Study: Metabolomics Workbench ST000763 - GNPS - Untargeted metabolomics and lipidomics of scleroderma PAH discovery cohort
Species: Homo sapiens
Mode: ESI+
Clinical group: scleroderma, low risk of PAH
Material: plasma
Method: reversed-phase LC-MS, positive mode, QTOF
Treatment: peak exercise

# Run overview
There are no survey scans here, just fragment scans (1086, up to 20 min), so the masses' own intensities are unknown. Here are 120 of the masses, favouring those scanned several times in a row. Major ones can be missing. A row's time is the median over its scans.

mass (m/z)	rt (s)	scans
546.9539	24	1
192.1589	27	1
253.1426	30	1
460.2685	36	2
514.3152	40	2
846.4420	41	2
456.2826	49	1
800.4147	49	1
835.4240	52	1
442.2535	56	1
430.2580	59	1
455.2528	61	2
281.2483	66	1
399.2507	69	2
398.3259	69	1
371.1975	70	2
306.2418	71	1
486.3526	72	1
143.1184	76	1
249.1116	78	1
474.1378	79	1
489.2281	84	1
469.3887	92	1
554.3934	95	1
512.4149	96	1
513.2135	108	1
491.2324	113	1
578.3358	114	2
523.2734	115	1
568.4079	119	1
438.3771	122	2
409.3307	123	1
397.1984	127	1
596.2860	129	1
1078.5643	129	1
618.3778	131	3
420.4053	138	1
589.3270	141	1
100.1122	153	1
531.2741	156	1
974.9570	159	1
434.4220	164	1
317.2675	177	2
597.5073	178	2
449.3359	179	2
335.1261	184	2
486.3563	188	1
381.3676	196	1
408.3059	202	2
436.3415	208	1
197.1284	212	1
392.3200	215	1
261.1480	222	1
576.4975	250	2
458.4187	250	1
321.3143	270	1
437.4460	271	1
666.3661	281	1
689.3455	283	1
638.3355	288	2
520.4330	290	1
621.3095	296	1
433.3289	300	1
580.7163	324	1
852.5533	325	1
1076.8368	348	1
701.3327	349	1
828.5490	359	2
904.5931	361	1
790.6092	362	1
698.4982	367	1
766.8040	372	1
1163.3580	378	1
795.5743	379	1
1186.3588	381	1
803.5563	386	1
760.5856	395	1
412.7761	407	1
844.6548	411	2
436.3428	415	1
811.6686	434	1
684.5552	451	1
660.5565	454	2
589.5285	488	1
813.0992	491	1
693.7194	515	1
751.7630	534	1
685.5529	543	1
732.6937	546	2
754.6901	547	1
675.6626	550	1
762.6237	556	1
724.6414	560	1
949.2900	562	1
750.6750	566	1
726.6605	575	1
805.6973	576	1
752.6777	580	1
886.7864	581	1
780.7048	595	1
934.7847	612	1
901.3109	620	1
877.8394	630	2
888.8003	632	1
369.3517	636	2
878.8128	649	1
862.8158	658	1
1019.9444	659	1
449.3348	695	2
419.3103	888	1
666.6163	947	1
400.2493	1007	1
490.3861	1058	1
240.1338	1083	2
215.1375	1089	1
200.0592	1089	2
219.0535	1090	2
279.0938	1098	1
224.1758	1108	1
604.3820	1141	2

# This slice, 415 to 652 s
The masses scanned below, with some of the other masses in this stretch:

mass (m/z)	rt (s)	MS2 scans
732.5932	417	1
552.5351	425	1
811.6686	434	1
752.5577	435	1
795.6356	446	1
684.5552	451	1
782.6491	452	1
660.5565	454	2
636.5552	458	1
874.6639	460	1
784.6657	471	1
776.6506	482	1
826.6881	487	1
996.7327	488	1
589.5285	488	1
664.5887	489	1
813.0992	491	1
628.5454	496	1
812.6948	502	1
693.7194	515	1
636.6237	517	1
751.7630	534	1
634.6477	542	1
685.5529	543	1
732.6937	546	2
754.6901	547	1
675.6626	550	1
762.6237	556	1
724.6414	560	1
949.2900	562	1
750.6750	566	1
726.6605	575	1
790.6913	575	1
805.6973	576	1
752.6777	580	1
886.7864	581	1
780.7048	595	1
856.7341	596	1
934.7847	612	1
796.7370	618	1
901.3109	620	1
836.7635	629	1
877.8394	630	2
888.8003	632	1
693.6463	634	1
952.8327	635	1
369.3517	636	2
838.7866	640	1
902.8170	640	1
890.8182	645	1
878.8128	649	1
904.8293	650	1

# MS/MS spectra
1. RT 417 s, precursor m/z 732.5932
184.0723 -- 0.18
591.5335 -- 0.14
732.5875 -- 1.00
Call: [M+H]+ of PC O-33:1, C41H82NO7P (rule-based lipid annotation).
Peak assignments:
- 732.5875 C41H83NO7P+ precursor
- 591.5335 C38H71O4+

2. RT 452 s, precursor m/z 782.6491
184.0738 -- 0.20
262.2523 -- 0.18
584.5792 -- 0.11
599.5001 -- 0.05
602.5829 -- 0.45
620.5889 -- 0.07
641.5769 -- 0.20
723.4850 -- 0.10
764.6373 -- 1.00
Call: Likely formula C46H87NO8 ([M+H]+, ion C46H88NO8+). Confidence 0.98.
Peak assignments:
- 764.6373 C46H86NO7+ (H2O lost)
- 602.5829 C44H74+•
- 584.5792 C40H74NO+
- 262.2523 C18H32N+

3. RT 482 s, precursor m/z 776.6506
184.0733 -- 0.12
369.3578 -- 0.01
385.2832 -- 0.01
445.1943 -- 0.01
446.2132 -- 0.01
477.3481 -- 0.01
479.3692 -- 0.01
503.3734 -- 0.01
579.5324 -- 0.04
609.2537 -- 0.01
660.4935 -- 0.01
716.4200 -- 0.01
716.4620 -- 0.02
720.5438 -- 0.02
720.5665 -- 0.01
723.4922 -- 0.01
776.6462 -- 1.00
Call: Lipid: PC O-36:0 (C44H90NO7P, [M+H]+). Sum composition; the individual chains are not resolved.
Peak assignments:
- 776.6462 C44H91NO7P+ precursor
- 579.5324 C37H71O4+
- 184.0733 C5H15NO4P+

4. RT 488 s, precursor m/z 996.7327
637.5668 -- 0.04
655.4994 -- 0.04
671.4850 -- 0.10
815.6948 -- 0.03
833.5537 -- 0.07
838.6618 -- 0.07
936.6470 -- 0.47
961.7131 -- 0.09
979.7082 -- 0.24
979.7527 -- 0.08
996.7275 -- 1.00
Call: [M+Na]+ of Hex2Cer 42:1;O2, C54H103NO13. Another ion of the same compound would help confirm this. Confidence 0.93.
Peak assignments:
- 996.7275 C54H103NNaO13+ precursor
- 979.7082 C54H100NaO13+ (NH3 lost)
- 655.4994 C34H71O11+

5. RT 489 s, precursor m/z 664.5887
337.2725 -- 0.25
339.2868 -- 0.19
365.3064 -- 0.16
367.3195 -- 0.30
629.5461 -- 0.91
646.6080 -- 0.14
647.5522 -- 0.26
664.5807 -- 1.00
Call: The ion is best explained as C41H78NO5+.
Peak assignments:
- 664.5807 C41H78NO5+ precursor
- 367.3195 C23H43O3+
- 365.3064 C23H41O3+
- 337.2725 C21H37O3+

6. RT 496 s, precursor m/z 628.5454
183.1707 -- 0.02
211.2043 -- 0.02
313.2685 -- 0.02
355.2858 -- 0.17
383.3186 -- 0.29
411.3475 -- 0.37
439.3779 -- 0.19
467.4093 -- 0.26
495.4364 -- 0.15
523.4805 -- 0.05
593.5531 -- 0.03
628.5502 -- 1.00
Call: Likely formula C37H70O6 ([M+NH4]+, ion C37H74NO6+). Confidence 0.86. Likely class: Glycerolipids. This scan alone may not settle the call.
Peak assignments:
- 628.5502 C37H74NO6+ precursor
- 467.4093 C29H55O4+
- 439.3779 C27H51O4+
- 411.3475 C25H47O4+
- 355.2858 C21H39O4+

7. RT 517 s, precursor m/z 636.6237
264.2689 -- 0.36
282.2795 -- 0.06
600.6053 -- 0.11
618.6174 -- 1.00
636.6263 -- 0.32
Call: Likely formula C41H81NO3 ([M+H]+, ion C41H82NO3+). Confidence 0.99. Likely class: Sphingolipids.
Peak assignments:
- 636.6263 C41H82NO3+ precursor
- 618.6174 C41H80NO2+ (H2O lost)
- 600.6053 C41H78NO+ (2 H2O lost)
- 282.2795 C18H36NO+
- 264.2689 C18H34N+

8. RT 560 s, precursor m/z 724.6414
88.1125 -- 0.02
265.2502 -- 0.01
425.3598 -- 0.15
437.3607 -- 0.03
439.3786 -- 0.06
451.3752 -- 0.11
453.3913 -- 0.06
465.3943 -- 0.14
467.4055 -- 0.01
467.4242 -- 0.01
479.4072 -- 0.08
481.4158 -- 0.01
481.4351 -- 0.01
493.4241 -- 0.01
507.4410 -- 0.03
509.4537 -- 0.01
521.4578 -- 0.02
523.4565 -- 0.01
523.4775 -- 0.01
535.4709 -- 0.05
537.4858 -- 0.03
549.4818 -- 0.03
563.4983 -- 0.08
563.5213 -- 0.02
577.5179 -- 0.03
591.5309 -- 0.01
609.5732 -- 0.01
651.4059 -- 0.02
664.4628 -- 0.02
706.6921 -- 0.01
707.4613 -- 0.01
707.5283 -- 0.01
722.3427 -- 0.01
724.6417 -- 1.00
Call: The ion is C44H86NO6+. Confidence 1.00. Likely class: Glycerolipids.
Peak assignments:
- 724.6417 C44H86NO6+ precursor
- 577.5179 C37H69O4+
- 537.4858 C34H65O4+
- 535.4709 C34H63O4+
- 521.4578 C33H61O4+
- 509.4537 C32H61O4+
- 507.4410 C32H59O4+
- 493.4241 C31H57O4+
- 479.4072 C30H55O4+
- 465.3943 C29H53O4+
- 453.3913 C28H53O4+
- 439.3786 C27H51O4+
- 437.3607 C27H49O4+

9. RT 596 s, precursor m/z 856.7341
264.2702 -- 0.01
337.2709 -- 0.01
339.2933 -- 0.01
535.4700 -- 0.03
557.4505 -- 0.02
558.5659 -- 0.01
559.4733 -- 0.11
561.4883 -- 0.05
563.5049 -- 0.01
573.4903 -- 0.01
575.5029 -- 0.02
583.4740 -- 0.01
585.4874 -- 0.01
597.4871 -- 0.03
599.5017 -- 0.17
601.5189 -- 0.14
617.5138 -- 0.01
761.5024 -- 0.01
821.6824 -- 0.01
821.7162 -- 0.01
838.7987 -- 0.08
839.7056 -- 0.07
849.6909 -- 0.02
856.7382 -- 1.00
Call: The ion is C54H98NO6+. Confidence 1.00. Likely class: Glycerolipids.
Peak assignments:
- 856.7382 C54H98NO6+ precursor
- 617.5138 C39H69O5+
- 601.5189 C39H69O4+
- 599.5017 C39H67O4+
- 597.4871 C39H65O4+
- 585.4874 C38H65O4+
- 583.4740 C38H63O4+
- 575.5029 C37H67O4+
- 573.4903 C37H65O4+
- 563.5049 C36H67O4+
- 561.4883 C36H65O4+
- 559.4733 C36H63O4+
- 535.4700 C34H63O4+
- 264.2702 C18H34N+

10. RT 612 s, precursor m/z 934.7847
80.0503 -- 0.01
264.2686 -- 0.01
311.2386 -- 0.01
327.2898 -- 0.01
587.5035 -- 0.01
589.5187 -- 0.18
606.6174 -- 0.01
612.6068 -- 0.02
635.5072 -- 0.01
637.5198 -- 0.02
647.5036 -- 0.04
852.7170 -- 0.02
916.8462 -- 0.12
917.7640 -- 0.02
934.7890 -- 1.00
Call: [M+NH4]+ of TG 57:8, C60H100O6 (rule-based lipid annotation).
Peak assignments:
- 934.7890 C60H104NO6+ precursor
- 917.7640 C60H101O6+ (NH3 lost)
- 852.7170 C55H96O6+•
- 647.5036 C43H67O4+
- 637.5198 C42H69O4+
- 635.5072 C42H67O4+
- 612.6068 C42H78NO+
- 606.6174 C40H80NO2+
- 589.5187 C38H69O4+
- 587.5035 C38H67O4+
- 327.2898 C20H39O3+
- 311.2386 C22H31O+
- 264.2686 C18H34N+
- 80.0503 C5H6N+

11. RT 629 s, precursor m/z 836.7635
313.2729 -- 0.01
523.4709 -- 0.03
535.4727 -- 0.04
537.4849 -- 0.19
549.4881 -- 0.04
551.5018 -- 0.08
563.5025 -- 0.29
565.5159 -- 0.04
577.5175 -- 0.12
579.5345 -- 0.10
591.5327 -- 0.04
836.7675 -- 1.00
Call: Likely formula C52H98O6 ([M+NH4]+, ion C52H102NO6+). Confidence 1.00. Likely class: Glycerolipids.
Peak assignments:
- 836.7675 C52H102NO6+ precursor
- 591.5327 C38H71O4+
- 579.5345 C37H71O4+
- 577.5175 C37H69O4+
- 565.5159 C36H69O4+
- 563.5025 C36H67O4+
- 551.5018 C35H67O4+
- 549.4881 C35H65O4+
- 537.4849 C34H65O4+
- 535.4727 C34H63O4+
- 523.4709 C33H63O4+
- 313.2729 C19H37O3+

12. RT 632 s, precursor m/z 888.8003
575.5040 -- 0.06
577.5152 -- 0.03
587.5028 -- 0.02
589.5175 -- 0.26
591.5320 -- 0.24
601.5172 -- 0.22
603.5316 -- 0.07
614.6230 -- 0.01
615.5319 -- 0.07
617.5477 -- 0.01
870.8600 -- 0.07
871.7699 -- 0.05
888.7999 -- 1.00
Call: [M+NH4]+ of TG 53:3, C56H102O6 (rule-based lipid annotation). Sum composition; the individual chains are not resolved.
Peak assignments:
- 888.7999 C56H106NO6+ precursor
- 617.5477 C40H73O4+
- 615.5319 C40H71O4+
- 614.6230 C42H80NO+
- 603.5316 C39H71O4+
- 601.5172 C39H69O4+
- 591.5320 C38H71O4+
- 589.5175 C38H69O4+
- 587.5028 C38H67O4+
- 575.5040 C37H67O4+

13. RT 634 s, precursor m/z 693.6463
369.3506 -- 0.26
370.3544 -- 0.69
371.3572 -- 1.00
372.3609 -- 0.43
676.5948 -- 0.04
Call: Candidate ion formulas, none certain: C43H85N2O4+ 0.11.

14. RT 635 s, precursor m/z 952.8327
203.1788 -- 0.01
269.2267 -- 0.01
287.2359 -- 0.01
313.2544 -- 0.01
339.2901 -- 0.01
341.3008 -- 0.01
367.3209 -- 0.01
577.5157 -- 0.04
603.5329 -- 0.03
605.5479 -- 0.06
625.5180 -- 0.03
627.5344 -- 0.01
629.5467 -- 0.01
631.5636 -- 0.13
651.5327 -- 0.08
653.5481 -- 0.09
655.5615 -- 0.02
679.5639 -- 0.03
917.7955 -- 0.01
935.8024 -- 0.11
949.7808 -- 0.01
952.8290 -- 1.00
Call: triacylglycerol; TG 58:6; C61H106O6; [M+NH4]+.
Peak assignments:
- 952.8290 C61H110NO6+ precursor
- 935.8024 C61H107O6+ (NH3 lost)
- 917.7955 C61H105O5+ (H2O + NH3 lost)
- 679.5639 C45H75O4+
- 653.5481 C43H73O4+
- 651.5327 C43H71O4+
- 631.5636 C41H75O4+
- 627.5344 C41H71O4+
- 625.5180 C41H69O4+
- 605.5479 C39H73O4+
- 603.5329 C39H71O4+
- 367.3209 C23H43O3+
- 339.2901 C21H39O3+
- 313.2544 C22H33O+
- 287.2359 C20H31O+
- 269.2267 C20H29+
- 203.1788 C15H23+

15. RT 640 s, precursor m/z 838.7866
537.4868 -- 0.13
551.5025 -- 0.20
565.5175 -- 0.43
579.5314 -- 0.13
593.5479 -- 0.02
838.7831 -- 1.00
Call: triacylglycerol; TG 49:0; C52H100O6; [M+NH4]+. Sum composition; the individual chains are not resolved.
Peak assignments:
- 838.7831 C52H104NO6+ precursor
- 593.5479 C38H73O4+
- 565.5175 C36H69O4+
- 551.5025 C35H67O4+
- 537.4868 C34H65O4+

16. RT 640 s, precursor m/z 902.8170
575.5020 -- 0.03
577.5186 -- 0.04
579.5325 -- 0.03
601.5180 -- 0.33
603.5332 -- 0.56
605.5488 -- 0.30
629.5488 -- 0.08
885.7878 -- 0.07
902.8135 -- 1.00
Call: triacylglycerol; TG 54:3; C57H104O6; [M+NH4]+. Sum composition; the individual chains are not resolved.
Peak assignments:
- 902.8135 C57H108NO6+ precursor
- 885.7878 C57H105O6+ (NH3 lost)
- 629.5488 C41H73O4+
- 605.5488 C39H73O4+
- 603.5332 C39H71O4+
- 601.5180 C39H69O4+
- 579.5325 C37H71O4+
- 577.5186 C37H69O4+
- 575.5020 C37H67O4+

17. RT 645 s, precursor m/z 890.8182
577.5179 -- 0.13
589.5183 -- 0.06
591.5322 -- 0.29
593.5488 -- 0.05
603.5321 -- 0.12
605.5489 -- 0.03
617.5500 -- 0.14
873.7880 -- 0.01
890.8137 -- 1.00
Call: [M+NH4]+ of TG 53:2, C56H104O6 (rule-based lipid annotation).
Peak assignments:
- 890.8137 C56H108NO6+ precursor
- 873.7880 C56H105O6+ (NH3 lost)
- 617.5500 C40H73O4+
- 605.5489 C39H73O4+
- 603.5321 C39H71O4+
- 593.5488 C38H73O4+
- 591.5322 C38H71O4+
- 589.5183 C38H69O4+
- 577.5179 C37H69O4+

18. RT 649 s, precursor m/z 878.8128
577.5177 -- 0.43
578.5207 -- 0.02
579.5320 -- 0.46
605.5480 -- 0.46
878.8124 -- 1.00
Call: [M+NH4]+ of TG 52:1, C55H104O6 (rule-based lipid annotation). Only the total of carbons and double bonds is known.
Peak assignments:
- 878.8124 C55H108NO6+ precursor
- 605.5480 C39H73O4+
- 579.5320 C37H71O4+
- 577.5177 C37H69O4+

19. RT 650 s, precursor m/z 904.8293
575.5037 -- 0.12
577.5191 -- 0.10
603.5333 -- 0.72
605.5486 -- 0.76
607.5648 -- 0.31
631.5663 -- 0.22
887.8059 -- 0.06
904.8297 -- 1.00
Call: [M+NH4]+ of TG 54:2, C57H106O6 (rule-based lipid annotation). Sum composition; the individual chains are not resolved.
Peak assignments:
- 904.8297 C57H110NO6+ precursor
- 887.8059 C57H107O6+ (NH3 lost)
- 631.5663 C41H75O4+
- 607.5648 C39H75O4+
- 605.5486 C39H73O4+
- 603.5333 C39H71O4+
- 577.5191 C37H69O4+
- 575.5037 C37H67O4+

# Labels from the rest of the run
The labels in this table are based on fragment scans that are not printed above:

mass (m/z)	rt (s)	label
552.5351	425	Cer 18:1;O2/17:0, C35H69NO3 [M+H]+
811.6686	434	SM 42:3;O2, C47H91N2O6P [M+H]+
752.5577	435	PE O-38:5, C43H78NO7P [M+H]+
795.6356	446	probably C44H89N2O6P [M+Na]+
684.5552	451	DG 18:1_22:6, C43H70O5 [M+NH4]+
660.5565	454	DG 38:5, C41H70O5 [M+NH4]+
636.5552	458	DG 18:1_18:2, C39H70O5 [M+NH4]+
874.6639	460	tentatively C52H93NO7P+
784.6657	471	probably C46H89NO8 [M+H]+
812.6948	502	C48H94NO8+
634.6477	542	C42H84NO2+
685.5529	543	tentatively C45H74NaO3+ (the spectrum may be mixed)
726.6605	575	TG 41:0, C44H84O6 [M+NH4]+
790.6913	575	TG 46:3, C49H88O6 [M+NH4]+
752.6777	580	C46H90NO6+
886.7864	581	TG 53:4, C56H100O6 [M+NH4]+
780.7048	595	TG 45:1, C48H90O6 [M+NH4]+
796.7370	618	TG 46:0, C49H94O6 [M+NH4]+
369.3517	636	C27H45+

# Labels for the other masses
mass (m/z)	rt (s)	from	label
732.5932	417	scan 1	PC O-33:1, C41H82NO7P [M+H]+
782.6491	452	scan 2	probably C46H87NO8 [M+H]+
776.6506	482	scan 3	PC O-36:0, C44H90NO7P [M+H]+
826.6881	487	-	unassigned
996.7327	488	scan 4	likely Hex2Cer 42:1;O2, C54H103NO13 [M+Na]+
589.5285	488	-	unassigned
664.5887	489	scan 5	C41H78NO5+
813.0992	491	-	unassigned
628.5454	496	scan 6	probably C37H70O6 [M+NH4]+
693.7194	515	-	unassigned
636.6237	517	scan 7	probably C41H81NO3 [M+H]+
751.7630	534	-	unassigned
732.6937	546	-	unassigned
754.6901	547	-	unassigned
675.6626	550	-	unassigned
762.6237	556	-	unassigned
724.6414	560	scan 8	C44H86NO6+
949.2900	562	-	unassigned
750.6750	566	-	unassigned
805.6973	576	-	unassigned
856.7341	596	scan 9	C54H98NO6+
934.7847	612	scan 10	TG 57:8, C60H100O6 [M+NH4]+
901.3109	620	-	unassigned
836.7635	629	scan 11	probably C52H98O6 [M+NH4]+
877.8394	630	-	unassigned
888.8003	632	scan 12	TG 53:3, C56H102O6 [M+NH4]+
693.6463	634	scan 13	unassigned
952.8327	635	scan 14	TG 58:6, C61H106O6 [M+NH4]+
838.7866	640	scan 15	TG 49:0, C52H100O6 [M+NH4]+
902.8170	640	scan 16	TG 54:3, C57H104O6 [M+NH4]+
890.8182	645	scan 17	TG 53:2, C56H104O6 [M+NH4]+
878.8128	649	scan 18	TG 52:1, C55H104O6 [M+NH4]+
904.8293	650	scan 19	TG 54:2, C57H106O6 [M+NH4]+